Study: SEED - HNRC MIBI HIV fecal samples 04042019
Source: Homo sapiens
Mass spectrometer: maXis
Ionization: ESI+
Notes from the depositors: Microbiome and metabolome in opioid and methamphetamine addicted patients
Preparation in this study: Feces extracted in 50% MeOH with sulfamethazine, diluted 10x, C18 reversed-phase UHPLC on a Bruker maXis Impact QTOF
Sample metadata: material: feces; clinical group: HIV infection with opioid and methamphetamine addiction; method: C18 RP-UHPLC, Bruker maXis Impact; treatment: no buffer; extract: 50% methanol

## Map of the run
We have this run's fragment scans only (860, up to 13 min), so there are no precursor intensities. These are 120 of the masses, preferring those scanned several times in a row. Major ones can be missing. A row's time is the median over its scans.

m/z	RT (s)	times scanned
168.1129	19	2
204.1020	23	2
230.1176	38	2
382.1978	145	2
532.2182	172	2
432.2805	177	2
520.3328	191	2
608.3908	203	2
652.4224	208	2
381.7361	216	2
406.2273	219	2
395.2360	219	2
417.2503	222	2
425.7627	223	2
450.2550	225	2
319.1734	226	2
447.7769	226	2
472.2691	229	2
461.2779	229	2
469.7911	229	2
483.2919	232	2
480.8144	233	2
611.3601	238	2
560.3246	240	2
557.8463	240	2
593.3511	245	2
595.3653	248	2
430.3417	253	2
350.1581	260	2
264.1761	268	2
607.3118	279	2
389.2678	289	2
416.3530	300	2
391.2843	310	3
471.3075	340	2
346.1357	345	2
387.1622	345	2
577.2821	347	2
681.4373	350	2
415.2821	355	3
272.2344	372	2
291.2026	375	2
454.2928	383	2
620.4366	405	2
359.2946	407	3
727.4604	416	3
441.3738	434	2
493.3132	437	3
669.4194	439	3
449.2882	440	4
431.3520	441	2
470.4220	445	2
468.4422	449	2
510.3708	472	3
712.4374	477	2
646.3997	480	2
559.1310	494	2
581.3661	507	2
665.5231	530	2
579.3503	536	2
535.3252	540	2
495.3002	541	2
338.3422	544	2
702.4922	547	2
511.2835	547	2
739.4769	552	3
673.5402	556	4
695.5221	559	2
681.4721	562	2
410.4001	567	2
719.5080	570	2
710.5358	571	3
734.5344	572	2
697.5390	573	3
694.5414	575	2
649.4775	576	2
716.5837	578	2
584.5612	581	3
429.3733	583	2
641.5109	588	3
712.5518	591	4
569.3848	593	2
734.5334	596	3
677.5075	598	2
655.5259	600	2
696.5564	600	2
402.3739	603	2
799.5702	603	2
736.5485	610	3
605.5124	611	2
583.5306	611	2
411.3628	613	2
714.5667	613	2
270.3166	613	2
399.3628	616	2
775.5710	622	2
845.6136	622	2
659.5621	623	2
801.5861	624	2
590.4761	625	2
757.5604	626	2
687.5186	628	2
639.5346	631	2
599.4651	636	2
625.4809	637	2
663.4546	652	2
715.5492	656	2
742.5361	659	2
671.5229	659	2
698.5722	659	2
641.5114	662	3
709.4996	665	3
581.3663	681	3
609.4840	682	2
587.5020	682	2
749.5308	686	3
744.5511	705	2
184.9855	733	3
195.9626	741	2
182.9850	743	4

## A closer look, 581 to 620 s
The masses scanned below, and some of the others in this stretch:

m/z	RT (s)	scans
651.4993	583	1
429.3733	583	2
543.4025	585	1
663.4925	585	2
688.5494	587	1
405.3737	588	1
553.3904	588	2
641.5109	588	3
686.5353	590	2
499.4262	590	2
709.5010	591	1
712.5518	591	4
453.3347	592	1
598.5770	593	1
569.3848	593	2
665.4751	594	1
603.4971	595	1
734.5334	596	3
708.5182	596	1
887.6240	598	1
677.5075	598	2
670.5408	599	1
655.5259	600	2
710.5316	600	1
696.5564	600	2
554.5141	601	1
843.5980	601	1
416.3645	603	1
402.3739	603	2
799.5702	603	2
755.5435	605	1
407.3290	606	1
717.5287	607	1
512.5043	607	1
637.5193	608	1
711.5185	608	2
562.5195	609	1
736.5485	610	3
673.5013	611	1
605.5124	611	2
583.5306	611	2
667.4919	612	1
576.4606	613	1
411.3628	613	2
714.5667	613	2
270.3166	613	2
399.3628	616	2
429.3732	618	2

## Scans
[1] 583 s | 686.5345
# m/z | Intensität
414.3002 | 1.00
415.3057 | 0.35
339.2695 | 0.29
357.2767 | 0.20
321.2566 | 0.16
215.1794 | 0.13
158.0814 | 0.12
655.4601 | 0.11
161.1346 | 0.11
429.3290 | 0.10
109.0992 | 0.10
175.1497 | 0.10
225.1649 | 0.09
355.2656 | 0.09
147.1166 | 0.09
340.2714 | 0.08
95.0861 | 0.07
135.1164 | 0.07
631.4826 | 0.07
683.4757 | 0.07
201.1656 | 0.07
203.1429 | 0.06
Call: Ion C42H72NO6+, likely [M+H]+ of C42H71NO6; structure open.
Possible structures for C42H71NO6 [M+H]+ (probability):
  0.48 CCCCCCC=CCCCCCCCC(=O)OC1CCC2(C)C(CCC3C2CC(O)C2(C)C(C(C)CCC(=O)NCC(=O)O)CCC32)C1
  0.04 CCCCCCC=CCCCCCCCC(=O)OC1CCC2(C)C(C1)CC(O)C1C2CCC2(C)C(C(C)CCC(=O)NCC(=O)O)CCC12 (in silico)
  0.48 not listed
Peak assignments:
  m/z 95.0861 C7H11+
  m/z 135.1164 C10H15+
  m/z 147.1166 C11H15+
  m/z 158.0814 C7H12NO3+
  m/z 203.1429 C14H19O+
  m/z 215.1794 C16H23+
  m/z 225.1649 C17H21+
  m/z 321.2566 C24H33+
  m/z 339.2695 C24H35O+
  m/z 357.2767 C24H37O2+
  m/z 414.3002 C26H40NO3+

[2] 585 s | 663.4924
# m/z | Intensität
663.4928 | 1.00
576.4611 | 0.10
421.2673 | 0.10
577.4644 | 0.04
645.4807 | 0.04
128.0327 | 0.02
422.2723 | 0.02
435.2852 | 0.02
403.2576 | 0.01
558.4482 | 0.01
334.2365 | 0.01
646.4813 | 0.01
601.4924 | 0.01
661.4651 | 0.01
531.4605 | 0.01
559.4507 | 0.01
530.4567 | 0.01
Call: Tentatively Topostin D (D640), CCCCCCCCCCCCCC(CC(=O)NCC(=O)NC(CO)C(=O)O)OC(=O)CCCCCCCCCCCC(C)C or a related isomer (C36H68N2O7, [M+Na]+).
Peak assignments:
  m/z 128.0327 C3H7NNaO3+
  m/z 403.2576 C21H36N2NaO4+
  m/z 421.2673 C21H38N2NaO5+
  m/z 435.2852 C22H40N2NaO5+
  m/z 531.4605 C31H63O6+
  m/z 558.4482 C33H61NNaO4+
  m/z 601.4924 C35H66N2NaO4+ loss of CH2O3
  m/z 645.4807 C36H66N2NaO6+ loss of H2O
  m/z 663.4928 precursor

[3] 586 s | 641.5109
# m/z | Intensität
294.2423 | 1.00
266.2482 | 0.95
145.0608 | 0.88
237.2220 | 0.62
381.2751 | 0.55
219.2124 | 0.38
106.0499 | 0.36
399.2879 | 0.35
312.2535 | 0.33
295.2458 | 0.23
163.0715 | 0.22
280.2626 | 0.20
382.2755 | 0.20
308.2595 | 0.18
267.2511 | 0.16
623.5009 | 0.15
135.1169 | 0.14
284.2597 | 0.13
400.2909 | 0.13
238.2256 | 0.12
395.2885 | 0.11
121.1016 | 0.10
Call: Comes out with scan 2, and together they fit one molecule, C36H68N2O7, as [M+Na]+ there and [M+H]+ here. The ion is then C36H69N2O7+.
Possible structures for C36H68N2O7 [M+H]+ (probability):
  0.21 Topostin D (D640), CCCCCCCCCCCCCC(CC(=O)NCC(=O)NC(CO)C(=O)O)OC(=O)CCCCCCCCCCCC(C)C
  0.20 CC(C)CCCCCCCCCCCC(=O)OC(CCCCCCCCCCC(C)C)CC(=O)NCC(=O)NC(CO)C(=O)O
  0.13 NAGlySer 15:0/16:0, CCCCCCCCCCCCCCC(=O)OC(CCCCCCCC)CCCCCCC(=O)NCC(=O)NC(CO)C(=O)O
  0.46 not listed
Peak assignments:
  m/z 106.0499 C3H8NO3+
  m/z 121.1016 C9H13+
  m/z 135.1169 C10H15+
  m/z 145.0608 C5H9N2O3+
  m/z 163.0715 C5H11N2O4+
  m/z 237.2220 C16H29O+
  m/z 266.2482 C17H32NO+
  m/z 280.2626 C18H34NO+
  m/z 284.2597 C17H34NO2+
  m/z 294.2423 C18H32NO2+
  m/z 308.2595 C19H34NO2+
  m/z 312.2535 C18H34NO3+
  m/z 381.2751 C21H37N2O4+
  m/z 623.5009 C36H67N2O6+ loss of H2O

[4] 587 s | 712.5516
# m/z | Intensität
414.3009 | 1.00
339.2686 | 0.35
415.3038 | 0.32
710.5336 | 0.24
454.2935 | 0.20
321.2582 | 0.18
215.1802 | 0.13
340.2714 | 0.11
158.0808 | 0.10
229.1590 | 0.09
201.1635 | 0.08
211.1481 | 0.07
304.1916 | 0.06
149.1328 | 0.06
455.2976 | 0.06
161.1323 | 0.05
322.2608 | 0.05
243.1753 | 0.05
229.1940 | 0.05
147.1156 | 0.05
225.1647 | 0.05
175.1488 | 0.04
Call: Tentatively CCCCCC=CCC=CCCCCCCCC(=O)OC1CCC2(C)C(CCC3C2CC(O)C2(C)C(C(C)CCC(=O)NCC(=O)O)CCC32)C1 or a related isomer (C44H73NO6, [M+H]+).
Peak assignments:
  m/z 149.1328 C11H17+
  m/z 158.0808 C7H12NO3+
  m/z 161.1323 C12H17+
  m/z 175.1488 C13H19+
  m/z 201.1635 C15H21+
  m/z 211.1481 C16H19+
  m/z 215.1802 C16H23+
  m/z 225.1647 C17H21+
  m/z 229.1590 C16H21O+
  m/z 229.1940 C17H25+
  m/z 243.1753 C17H23O+
  m/z 304.1916 C18H26NO3+
  m/z 321.2582 C24H33+
  m/z 339.2686 C24H35O+
  m/z 414.3009 C26H40NO3+
  m/z 454.2935 C28H40NO4+

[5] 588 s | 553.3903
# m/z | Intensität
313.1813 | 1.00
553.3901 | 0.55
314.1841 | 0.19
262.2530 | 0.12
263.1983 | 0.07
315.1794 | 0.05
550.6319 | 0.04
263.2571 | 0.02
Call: Ion C30H58NaO5S+, likely [M+Na]+ of C30H58O5S; structure open.
Possible structures for C30H58O5S [M+Na]+ (probability):
  0.37 Didodecyl 3,3'-sulphinylbispropionate, CCCCCCCCCCCCOC(=O)CC[S+]([O-])CCC(=O)OCCCCCCCCCCCC
  0.63 not listed
Peak assignments:
  m/z 263.1983 C15H28NaO2+
  m/z 553.3901 precursor

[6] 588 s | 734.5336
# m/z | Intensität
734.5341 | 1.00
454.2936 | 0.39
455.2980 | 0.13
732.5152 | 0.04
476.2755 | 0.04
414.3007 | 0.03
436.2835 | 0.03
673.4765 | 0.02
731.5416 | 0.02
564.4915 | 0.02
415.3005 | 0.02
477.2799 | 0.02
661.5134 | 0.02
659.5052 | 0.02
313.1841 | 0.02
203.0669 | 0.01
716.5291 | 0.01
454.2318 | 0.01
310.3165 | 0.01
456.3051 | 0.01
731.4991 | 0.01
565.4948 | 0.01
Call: Comes out with scan 4, and the two masses fit one molecule, C44H73NO6, as [M+H]+ there and [M+Na]+ here. Tentatively CCCCCC=CCC=CCCCCCCCC(=O)OC1CCC2(C)C(CCC3C2CC(O)C2(C)C(C(C)CCC(=O)NCC(=O)O)CCC32)C1 or a related isomer (C44H73NO6, [M+Na]+).
Peak assignments:
  m/z 414.3007 C26H40NO3+
  m/z 476.2755 C28H39NNaO4+
  m/z 659.5052 C44H67O4+
  m/z 661.5134 C42H70NaO4+ loss of C2H3NO2
  m/z 673.4765 C42H66NaO5+ loss of C2H7NO
  m/z 734.5341 precursor

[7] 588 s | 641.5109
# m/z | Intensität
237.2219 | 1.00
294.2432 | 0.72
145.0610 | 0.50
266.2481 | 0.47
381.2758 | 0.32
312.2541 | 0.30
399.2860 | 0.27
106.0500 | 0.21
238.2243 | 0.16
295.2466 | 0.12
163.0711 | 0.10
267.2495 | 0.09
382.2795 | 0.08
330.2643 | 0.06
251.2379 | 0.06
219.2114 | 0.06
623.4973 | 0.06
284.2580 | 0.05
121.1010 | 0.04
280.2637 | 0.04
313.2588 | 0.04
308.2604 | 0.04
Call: Appears at about the same time as scan 2, and the two masses fit one molecule, C36H68N2O7, as [M+Na]+ there and [M+H]+ here. The ion is then C36H69N2O7+.
Possible structures for C36H68N2O7 [M+H]+ (probability):
  0.21 Topostin D (D640), CCCCCCCCCCCCCC(CC(=O)NCC(=O)NC(CO)C(=O)O)OC(=O)CCCCCCCCCCCC(C)C
  0.20 CC(C)CCCCCCCCCCCC(=O)OC(CCCCCCCCCCC(C)C)CC(=O)NCC(=O)NC(CO)C(=O)O
  0.13 NAGlySer 15:0/16:0, CCCCCCCCCCCCCCC(=O)OC(CCCCCCCC)CCCCCCC(=O)NCC(=O)NC(CO)C(=O)O
  0.46 not listed
Peak assignments:
  m/z 106.0500 C3H8NO3+
  m/z 121.1010 C9H13+
  m/z 145.0610 C5H9N2O3+
  m/z 163.0711 C5H11N2O4+
  m/z 219.2114 C16H27+
  m/z 237.2219 C16H29O+
  m/z 251.2379 C17H31O+
  m/z 266.2481 C17H32NO+
  m/z 280.2637 C18H34NO+
  m/z 284.2580 C17H34NO2+
  m/z 294.2432 C18H32NO2+
  m/z 312.2541 C18H34NO3+
  m/z 330.2643 C18H36NO4+
  m/z 381.2758 C21H37N2O4+
  m/z 399.2860 C21H39N2O5+
  m/z 623.4973 C36H67N2O6+ loss of H2O

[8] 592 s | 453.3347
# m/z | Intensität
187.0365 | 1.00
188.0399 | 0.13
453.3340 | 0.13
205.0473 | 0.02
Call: Best ion formula, uncertain: C28H46NaO3+.
Possible structures for C28H46O3 [M+Na]+ (probability):
  0.11 Cc1c(O)cc2c(c1C=O)OC(C)(CCCC(C)CCCC(C)CCCC(C)C)CC2
  0.10 Cc1cc(O)c(C=O)c2c1OC(C)(CCCC(C)CCCC(C)CCCC(C)C)CC2
  0.06 CC(=O)c1c(O)ccc2c1OC(C)(CCCC(C)CCCC(C)CCCC(C)C)CC2
  0.04 CC(=O)c1cc2c(cc1O)OC(C)(CCCC(C)CCCC(C)CCCC(C)C)CC2
  0.69 not listed
Peak assignments:
  m/z 187.0365 C9H8NaO3+
  m/z 453.3340 precursor

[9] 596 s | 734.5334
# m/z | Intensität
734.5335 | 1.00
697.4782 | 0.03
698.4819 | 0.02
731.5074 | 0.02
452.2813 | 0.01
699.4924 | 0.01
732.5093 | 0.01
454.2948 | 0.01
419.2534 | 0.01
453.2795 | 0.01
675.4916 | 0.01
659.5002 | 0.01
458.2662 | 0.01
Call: Comes out with scan 4, and together they fit one molecule, C44H73NO6, as [M+H]+ there and [M+Na]+ here. The ion is then C44H73NNaO6+.

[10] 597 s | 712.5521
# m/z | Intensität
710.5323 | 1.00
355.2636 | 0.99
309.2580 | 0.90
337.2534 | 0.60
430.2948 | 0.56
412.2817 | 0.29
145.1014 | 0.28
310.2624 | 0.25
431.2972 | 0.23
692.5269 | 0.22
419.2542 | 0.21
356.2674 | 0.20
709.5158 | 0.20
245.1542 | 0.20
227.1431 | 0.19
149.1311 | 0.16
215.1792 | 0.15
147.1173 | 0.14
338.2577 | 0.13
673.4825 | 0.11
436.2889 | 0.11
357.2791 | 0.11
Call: Ion C44H74NO6+, likely [M+H]+ of C44H73NO6; structure open.
Possible structures for C44H73NO6 [M+H]+ (probability):
  0.21 CCCCCCCCC=CCCCCCCCC(=O)OC1CCC2(C)C(CCC3C2CC(=O)C2(C)C(C(C)CCC(=O)NCC(=O)O)CCC32)C1 (in silico)
  0.79 not listed
Peak assignments:
  m/z 145.1014 C11H13+
  m/z 147.1173 C11H15+
  m/z 215.1792 C16H23+
  m/z 227.1431 C16H19O+
  m/z 245.1542 C16H21O2+
  m/z 309.2580 C23H33+
  m/z 337.2534 C24H33O+
  m/z 355.2636 C24H35O2+
  m/z 357.2791 C24H37O2+
  m/z 412.2817 C23H40O6+•
  m/z 430.2948 C26H40NO4+

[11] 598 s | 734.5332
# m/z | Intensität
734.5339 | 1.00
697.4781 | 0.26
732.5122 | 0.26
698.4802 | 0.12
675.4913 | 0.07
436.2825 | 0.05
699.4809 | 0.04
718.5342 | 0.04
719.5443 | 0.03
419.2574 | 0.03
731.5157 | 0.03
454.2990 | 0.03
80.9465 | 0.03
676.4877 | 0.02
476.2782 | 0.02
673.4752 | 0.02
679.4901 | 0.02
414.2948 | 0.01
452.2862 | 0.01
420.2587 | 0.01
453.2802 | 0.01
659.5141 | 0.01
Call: Appears at about the same time as scan 4, and together they fit one molecule, C44H73NO6, as [M+H]+ there and [M+Na]+ here. So this ion is probably C44H73NNaO6+.

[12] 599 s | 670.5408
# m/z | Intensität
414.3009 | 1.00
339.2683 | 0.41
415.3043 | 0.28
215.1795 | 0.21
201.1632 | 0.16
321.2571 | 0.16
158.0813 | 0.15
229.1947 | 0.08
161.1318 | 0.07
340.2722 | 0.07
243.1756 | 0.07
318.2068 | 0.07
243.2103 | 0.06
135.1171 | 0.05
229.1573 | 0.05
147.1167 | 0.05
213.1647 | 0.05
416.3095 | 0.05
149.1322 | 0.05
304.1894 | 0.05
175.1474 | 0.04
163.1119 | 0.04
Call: Tentatively CCCCCCCCCCCCCCCC(=O)OC1CCC2(C)C(CCC3C2CC(O)C2(C)C(C(C)CCC(=O)NCC(=O)O)CCC32)C1 or a related isomer (C42H73NO6, [M+H-H2O]+).
Peak assignments:
  m/z 135.1171 C10H15+
  m/z 147.1167 C11H15+
  m/z 149.1322 C11H17+
  m/z 158.0813 C7H12NO3+
  m/z 161.1318 C12H17+
  m/z 163.1119 C11H15O+
  m/z 175.1474 C13H19+
  m/z 201.1632 C15H21+
  m/z 213.1647 C16H21+
  m/z 215.1795 C16H23+
  m/z 229.1947 C17H25+
  m/z 243.1756 C17H23O+
  m/z 243.2103 C18H27+
  m/z 304.1894 C18H26NO3+
  m/z 318.2068 C19H28NO3+
  m/z 321.2571 C24H33+
  m/z 339.2683 C24H35O+
  m/z 414.3009 C26H40NO3+

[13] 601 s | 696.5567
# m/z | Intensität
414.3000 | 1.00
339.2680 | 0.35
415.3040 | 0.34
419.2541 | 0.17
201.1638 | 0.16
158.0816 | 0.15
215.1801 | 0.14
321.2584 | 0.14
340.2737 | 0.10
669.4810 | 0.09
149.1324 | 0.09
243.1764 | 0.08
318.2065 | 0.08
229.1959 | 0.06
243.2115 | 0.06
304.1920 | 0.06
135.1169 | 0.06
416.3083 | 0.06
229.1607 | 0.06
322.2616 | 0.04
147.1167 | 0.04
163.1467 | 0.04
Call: Best ion formula, uncertain: C44H74NO5+.
Peak assignments:
  m/z 135.1169 C10H15+
  m/z 149.1324 C11H17+
  m/z 158.0816 C7H12NO3+
  m/z 201.1638 C15H21+
  m/z 215.1801 C16H23+
  m/z 229.1959 C17H25+
  m/z 243.2115 C18H27+
  m/z 304.1920 C18H26NO3+
  m/z 318.2065 C19H28NO3+
  m/z 321.2584 C24H33+
  m/z 339.2680 C24H35O+
  m/z 414.3000 C26H40NO3+

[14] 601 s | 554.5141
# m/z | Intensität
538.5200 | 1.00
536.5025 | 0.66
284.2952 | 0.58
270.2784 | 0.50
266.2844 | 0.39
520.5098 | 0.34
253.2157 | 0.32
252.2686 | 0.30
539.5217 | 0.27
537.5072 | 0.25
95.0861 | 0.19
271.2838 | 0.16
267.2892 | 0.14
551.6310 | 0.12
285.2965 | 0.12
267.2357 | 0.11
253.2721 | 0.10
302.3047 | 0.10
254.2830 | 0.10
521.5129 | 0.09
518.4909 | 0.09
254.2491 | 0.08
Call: Composition C34H68NO4+; not identified further.
Peak assignments:
  m/z 95.0861 C7H11+
  m/z 252.2686 C17H34N+
  m/z 253.2157 C16H29O2+
  m/z 254.2491 C16H32NO+
  m/z 254.2830 C17H36N+
  m/z 266.2844 C18H36N+
  m/z 270.2784 C17H36NO+
  m/z 284.2952 C18H38NO+
  m/z 302.3047 C18H40NO2+
  m/z 518.4909 C34H64NO2+ loss of 2 H2O
  m/z 536.5025 C34H66NO3+ loss of H2O

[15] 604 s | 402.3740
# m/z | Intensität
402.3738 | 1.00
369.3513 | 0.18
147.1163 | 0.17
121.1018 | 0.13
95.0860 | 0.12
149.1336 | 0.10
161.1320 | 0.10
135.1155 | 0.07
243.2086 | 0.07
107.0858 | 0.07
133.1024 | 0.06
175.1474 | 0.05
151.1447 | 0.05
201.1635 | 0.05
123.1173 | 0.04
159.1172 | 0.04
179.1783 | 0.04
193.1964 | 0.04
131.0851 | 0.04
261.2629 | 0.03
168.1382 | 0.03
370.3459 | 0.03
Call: Ion C27H48NO+, likely [M+H]+ of C27H47NO; structure open.
Possible structures for C27H47NO [M+H]+ (probability):
  0.28 CC(C)CCCC(C)C1CCC2C3CC=C4CC(NO)CCC4(C)C3CCC12C
  0.06 CNC(C)CCCC(C)C1CCC2C3CC=C4CC(O)CCC4(C)C3CCC12C
  0.05 CC(C)CCCC(C)C1CCC2C3CC=C4CC(ON)CCC4(C)C3CCC12C
  0.04 CC(C)CCCC(C)C1CCC2C3CC(=NO)C4CCCCC4(C)C3CCC12C
  0.57 not listed
Peak assignments:
  m/z 95.0860 C7H11+
  m/z 107.0858 C8H11+
  m/z 121.1018 C9H13+
  m/z 123.1173 C9H15+
  m/z 131.0851 C10H11+
  m/z 147.1163 C11H15+
  m/z 159.1172 C12H15+
  m/z 161.1320 C12H17+
  m/z 168.1382 C10H18NO+
  m/z 175.1474 C13H19+
  m/z 201.1635 C15H21+
  m/z 370.3459 C26H44N+ loss of CH4O
  m/z 402.3738 precursor

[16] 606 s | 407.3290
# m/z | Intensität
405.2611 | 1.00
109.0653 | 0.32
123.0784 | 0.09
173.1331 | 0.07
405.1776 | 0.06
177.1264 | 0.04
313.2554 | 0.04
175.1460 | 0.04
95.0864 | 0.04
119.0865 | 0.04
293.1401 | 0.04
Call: Best ion formula, uncertain: C27H44NaO+. This ion alone may not settle the call. Much of the strong signal is not assigned to this ion.

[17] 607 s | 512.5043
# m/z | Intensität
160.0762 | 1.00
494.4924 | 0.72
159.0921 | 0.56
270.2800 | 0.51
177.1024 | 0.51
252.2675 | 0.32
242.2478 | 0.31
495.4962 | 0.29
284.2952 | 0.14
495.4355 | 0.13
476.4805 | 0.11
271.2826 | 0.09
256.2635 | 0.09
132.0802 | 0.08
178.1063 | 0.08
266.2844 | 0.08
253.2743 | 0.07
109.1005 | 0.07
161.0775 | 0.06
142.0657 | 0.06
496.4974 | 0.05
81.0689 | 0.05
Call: Composition C32H66NO3+; not identified further. This scan alone may not settle the call.

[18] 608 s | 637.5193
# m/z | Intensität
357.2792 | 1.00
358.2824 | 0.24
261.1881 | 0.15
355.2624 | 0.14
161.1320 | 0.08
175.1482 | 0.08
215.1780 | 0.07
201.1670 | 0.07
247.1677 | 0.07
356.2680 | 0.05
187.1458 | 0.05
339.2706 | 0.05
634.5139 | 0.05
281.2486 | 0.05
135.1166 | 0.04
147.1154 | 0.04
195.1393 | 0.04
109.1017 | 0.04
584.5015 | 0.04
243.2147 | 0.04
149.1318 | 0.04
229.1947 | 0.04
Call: Likely CCCCCC=CCC=CCCCCCCCC(=O)OC1CCC2(C)C(CCC3C2CC(O)C2(C)C(C(C)CCC(=O)O)CCC32)C1 or a close isomer (C42H70O5, [M+H-H2O]+). This scan alone may not settle the call.
Possible structures for C42H70O5 [M+H-H2O]+ (probability):
  0.29 CCCCCC=CCC=CCCCCCCCC(=O)OC1CCC2(C)C(CCC3C2CC(O)C2(C)C(C(C)CCC(=O)O)CCC32)C1
  0.06 CCCCCC=CCC=CCCCCCCCC(=O)OC1CCC2(C)C(C1)CC(O)C1C2CCC2(C)C(C(C)CCC(=O)O)CCC12 (in silico)
  0.65 not listed
Peak assignments:
  m/z 109.1017 C8H13+
  m/z 135.1166 C10H15+
  m/z 149.1318 C11H17+
  m/z 161.1320 C12H17+
  m/z 175.1482 C13H19+
  m/z 229.1947 C17H25+
  m/z 281.2486 C18H33O2+
  m/z 355.2624 C24H35O2+
  m/z 357.2792 C24H37O2+

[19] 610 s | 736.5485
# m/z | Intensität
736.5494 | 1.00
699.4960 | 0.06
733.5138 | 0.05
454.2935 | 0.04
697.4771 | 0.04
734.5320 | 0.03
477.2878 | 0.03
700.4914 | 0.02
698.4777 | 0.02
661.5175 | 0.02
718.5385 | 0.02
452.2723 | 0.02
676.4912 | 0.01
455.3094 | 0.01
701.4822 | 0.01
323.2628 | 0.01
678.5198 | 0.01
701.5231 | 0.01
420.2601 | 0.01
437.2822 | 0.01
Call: Best ion formula, uncertain: C44H75NNaO6+. This scan alone may not settle the call.

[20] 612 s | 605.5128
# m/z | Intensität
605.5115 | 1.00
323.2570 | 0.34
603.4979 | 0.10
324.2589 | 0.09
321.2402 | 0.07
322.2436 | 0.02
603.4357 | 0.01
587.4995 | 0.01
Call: Ion C36H70NaO5+, likely [M+Na]+ of C36H70O5; structure open. This ion alone may not settle the call.
Peak assignments:
  m/z 321.2402 C18H34NaO3+
  m/z 605.5115 precursor

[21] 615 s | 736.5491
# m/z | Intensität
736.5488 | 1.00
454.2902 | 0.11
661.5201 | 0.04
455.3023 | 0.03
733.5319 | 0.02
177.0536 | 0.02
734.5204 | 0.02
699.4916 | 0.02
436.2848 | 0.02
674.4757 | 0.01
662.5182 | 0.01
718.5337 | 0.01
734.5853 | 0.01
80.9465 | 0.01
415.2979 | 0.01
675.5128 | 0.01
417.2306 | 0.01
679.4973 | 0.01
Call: Best ion formula, uncertain: C44H75NNaO6+. This scan alone may not settle the call.
Possible structures for C44H75NO6 [M+Na]+ (probability):
  0.11 CCCCCCCCC=CCCCCCCCC(=O)OC1CCC2(C)C(CCC3C2CC(O)C2(C)C(C(C)CCC(=O)NCC(=O)O)CCC32)C1 (in silico)
  0.89 not listed
Peak assignments:
  m/z 177.0536 C10H9O3+
  m/z 415.2979 C28H40NaO+
  m/z 436.2848 C26H39NNaO3+
  m/z 454.2902 C26H41NNaO4+
  m/z 662.5182 C43H68NO4+
  m/z 736.5488 precursor

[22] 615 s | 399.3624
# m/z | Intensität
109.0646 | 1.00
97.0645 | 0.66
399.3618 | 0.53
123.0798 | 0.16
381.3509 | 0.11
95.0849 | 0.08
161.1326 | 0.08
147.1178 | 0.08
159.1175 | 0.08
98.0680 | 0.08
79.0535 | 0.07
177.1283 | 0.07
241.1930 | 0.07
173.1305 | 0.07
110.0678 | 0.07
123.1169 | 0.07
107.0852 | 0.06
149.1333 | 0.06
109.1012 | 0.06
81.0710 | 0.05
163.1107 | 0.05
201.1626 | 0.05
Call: Tentatively campest-4-en-3-one, CC(C)C(C)CCC(C)C1CCC2C3CCC4=CC(=O)CCC4(C)C3CCC12C (C28H46O, [M+H]+). Likely class: Steroids and steroid derivatives.
Possible structures for C28H46O [M+H]+ (probability):
  0.69 campest-4-en-3-one, CC(C)C(C)CCC(C)C1CCC2C3CCC4=CC(=O)CCC4(C)C3CCC12C
  0.03 CCC(C)CCCC(C)C1CCC2C3CCC4=CC(=O)CCC4(C)C3CCC12C
  0.28 not listed
Peak assignments:
  m/z 79.0535 C6H7+
  m/z 95.0849 C7H11+
  m/z 97.0645 C6H9O+
  m/z 107.0852 C8H11+
  m/z 109.0646 C7H9O+
  m/z 109.1012 C8H13+
  m/z 123.0798 C8H11O+
  m/z 123.1169 C9H15+
  m/z 149.1333 C11H17+
  m/z 159.1175 C12H15+
  m/z 161.1326 C12H17+
  m/z 177.1283 C12H17O+
  m/z 201.1626 C15H21+
  m/z 381.3509 C28H45+ loss of H2O
  m/z 399.3618 precursor

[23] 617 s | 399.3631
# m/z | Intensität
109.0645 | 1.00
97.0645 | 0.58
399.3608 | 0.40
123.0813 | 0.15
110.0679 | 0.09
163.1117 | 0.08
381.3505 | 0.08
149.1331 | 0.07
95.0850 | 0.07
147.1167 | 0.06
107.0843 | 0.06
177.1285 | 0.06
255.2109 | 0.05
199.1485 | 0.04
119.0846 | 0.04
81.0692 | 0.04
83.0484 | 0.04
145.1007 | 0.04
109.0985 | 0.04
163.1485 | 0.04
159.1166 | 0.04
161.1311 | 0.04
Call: Tentatively campest-4-en-3-one, CC(C)C(C)CCC(C)C1CCC2C3CCC4=CC(=O)CCC4(C)C3CCC12C (C28H46O, [M+H]+). Likely class: Steroids and steroid derivatives.
Possible structures for C28H46O [M+H]+ (probability):
  0.69 campest-4-en-3-one, CC(C)C(C)CCC(C)C1CCC2C3CCC4=CC(=O)CCC4(C)C3CCC12C
  0.03 CCC(C)CCCC(C)C1CCC2C3CCC4=CC(=O)CCC4(C)C3CCC12C
  0.28 not listed
Peak assignments:
  m/z 81.0692 C6H9+
  m/z 83.0484 C5H7O+
  m/z 95.0850 C7H11+
  m/z 97.0645 C6H9O+
  m/z 109.0645 C7H9O+
  m/z 119.0846 C9H11+
  m/z 123.0813 C8H11O+
  m/z 145.1007 C11H13+
  m/z 147.1167 C11H15+
  m/z 149.1331 C11H17+
  m/z 163.1117 C11H15O+
  m/z 163.1485 C12H19+
  m/z 199.1485 C15H19+
  m/z 255.2109 C19H27+
  m/z 381.3505 C28H45+ loss of H2O
  m/z 399.3608 precursor

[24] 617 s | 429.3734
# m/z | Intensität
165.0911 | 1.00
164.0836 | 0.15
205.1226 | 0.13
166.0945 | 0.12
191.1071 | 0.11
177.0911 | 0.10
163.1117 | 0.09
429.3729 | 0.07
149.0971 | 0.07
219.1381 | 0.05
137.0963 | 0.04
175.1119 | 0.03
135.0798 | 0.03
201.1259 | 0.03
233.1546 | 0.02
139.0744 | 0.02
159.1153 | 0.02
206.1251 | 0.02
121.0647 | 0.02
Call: Ion C29H49O2+, likely [M+H]+ of C29H48O2; structure open.
Peak assignments:
  m/z 149.0971 C10H13O+
  m/z 163.1117 C11H15O+
  m/z 164.0836 C10H12O2+•
  m/z 165.0911 C10H13O2+
  m/z 177.0911 C11H13O2+
  m/z 191.1071 C12H15O2+
  m/z 205.1226 C13H17O2+
  m/z 219.1381 C14H19O2+
  m/z 429.3729 precursor

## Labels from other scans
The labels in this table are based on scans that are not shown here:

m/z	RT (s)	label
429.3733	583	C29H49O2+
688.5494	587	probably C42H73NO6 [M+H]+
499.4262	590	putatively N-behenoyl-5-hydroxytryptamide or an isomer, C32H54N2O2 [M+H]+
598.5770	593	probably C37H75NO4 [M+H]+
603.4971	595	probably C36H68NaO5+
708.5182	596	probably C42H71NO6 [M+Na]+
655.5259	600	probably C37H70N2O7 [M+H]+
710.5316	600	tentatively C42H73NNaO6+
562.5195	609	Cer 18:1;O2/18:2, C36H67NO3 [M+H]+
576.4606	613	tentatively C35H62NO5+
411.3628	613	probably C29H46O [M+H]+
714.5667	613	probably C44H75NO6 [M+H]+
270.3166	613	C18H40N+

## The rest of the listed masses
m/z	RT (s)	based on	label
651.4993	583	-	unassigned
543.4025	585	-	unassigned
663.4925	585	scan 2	tentatively Topostin D (D640) or an isomer, C36H68N2O7 [M+Na]+
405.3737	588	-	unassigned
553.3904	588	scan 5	probably C30H58O5S [M+Na]+
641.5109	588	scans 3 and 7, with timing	probably [M+H]+ of the molecule that gives 663.4925 (tentatively Topostin D (D640) or an isomer)
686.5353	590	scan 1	probably C42H71NO6 [M+H]+
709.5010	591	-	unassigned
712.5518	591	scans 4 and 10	tentatively CCCCCC=CCC=CCCCCCCCC(=O)OC1CCC2(C)C(CCC3C2CC(O)C2(C)C(C(C)CCC(=O)NCC(=O)O)CCC32)C1 or an isomer, C44H73NO6 [M+H]+
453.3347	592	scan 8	tentatively C28H46NaO3+
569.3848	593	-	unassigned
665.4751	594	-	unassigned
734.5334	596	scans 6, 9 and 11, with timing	probably [M+Na]+ of the molecule that gives 712.5518 (C44H73NO6)
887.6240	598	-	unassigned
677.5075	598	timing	probably [M+Na]+ of the molecule that gives 655.5259 (C37H70N2O7)
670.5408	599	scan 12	tentatively CCCCCCCCCCCCCCCC(=O)OC1CCC2(C)C(CCC3C2CC(O)C2(C)C(C(C)CCC(=O)NCC(=O)O)CCC32)C1 or an isomer, C42H73NO6 [M+H-H2O]+
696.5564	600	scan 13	tentatively C44H74NO5+
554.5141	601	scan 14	C34H68NO4+
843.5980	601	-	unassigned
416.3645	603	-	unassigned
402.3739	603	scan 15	probably C27H47NO [M+H]+
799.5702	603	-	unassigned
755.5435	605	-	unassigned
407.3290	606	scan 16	tentatively C27H44NaO+ (the spectrum may be mixed)
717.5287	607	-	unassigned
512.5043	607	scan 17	probably C32H66NO3+
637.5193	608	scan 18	likely CCCCCC=CCC=CCCCCCCCC(=O)OC1CCC2(C)C(CCC3C2CC(O)C2(C)C(C(C)CCC(=O)O)CCC32)C1 or an isomer, C42H70O5 [M+H-H2O]+
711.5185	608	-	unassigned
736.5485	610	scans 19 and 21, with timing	probably [M+Na]+ of the molecule that gives 714.5667 (C44H75NO6)
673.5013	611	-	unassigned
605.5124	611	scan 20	probably C36H70O5 [M+Na]+
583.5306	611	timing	probably [M+H]+ of the molecule that gives 605.5124 (C36H70O5)
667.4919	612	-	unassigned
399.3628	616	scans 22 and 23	tentatively campest-4-en-3-one, C28H46O [M+H]+
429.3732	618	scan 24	probably C29H48O2 [M+H]+

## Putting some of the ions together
- At 585 s, 2 masses probably come from one molecule, tentatively Topostin D (D640) or an isomer (C36H68N2O7): 663.4925 [M+Na]+ and 641.5109 [M+H]+.
- At 591 s, 2 masses probably come from one molecule, tentatively CCCCCC=CCC=CCCCCCCCC(=O)OC1CCC2(C)C(CCC3C2CC(O)C2(C)C(C(C)CCC(=O)NCC(=O)O)CCC32)C1 or an isomer (C44H73NO6): 712.5518 [M+H]+ and 734.5334 [M+Na]+.
- At 600 s, 2 masses probably come from one molecule, C37H70N2O7: 655.5259 [M+H]+ and 677.5075 [M+Na]+.
- At 611 s, 2 masses probably come from one molecule, C36H70O5: 605.5124 [M+Na]+ and 583.5306 [M+H]+.
- At 613 s, 2 masses probably come from one molecule, C44H75NO6: 714.5667 [M+H]+ and 736.5485 [M+Na]+.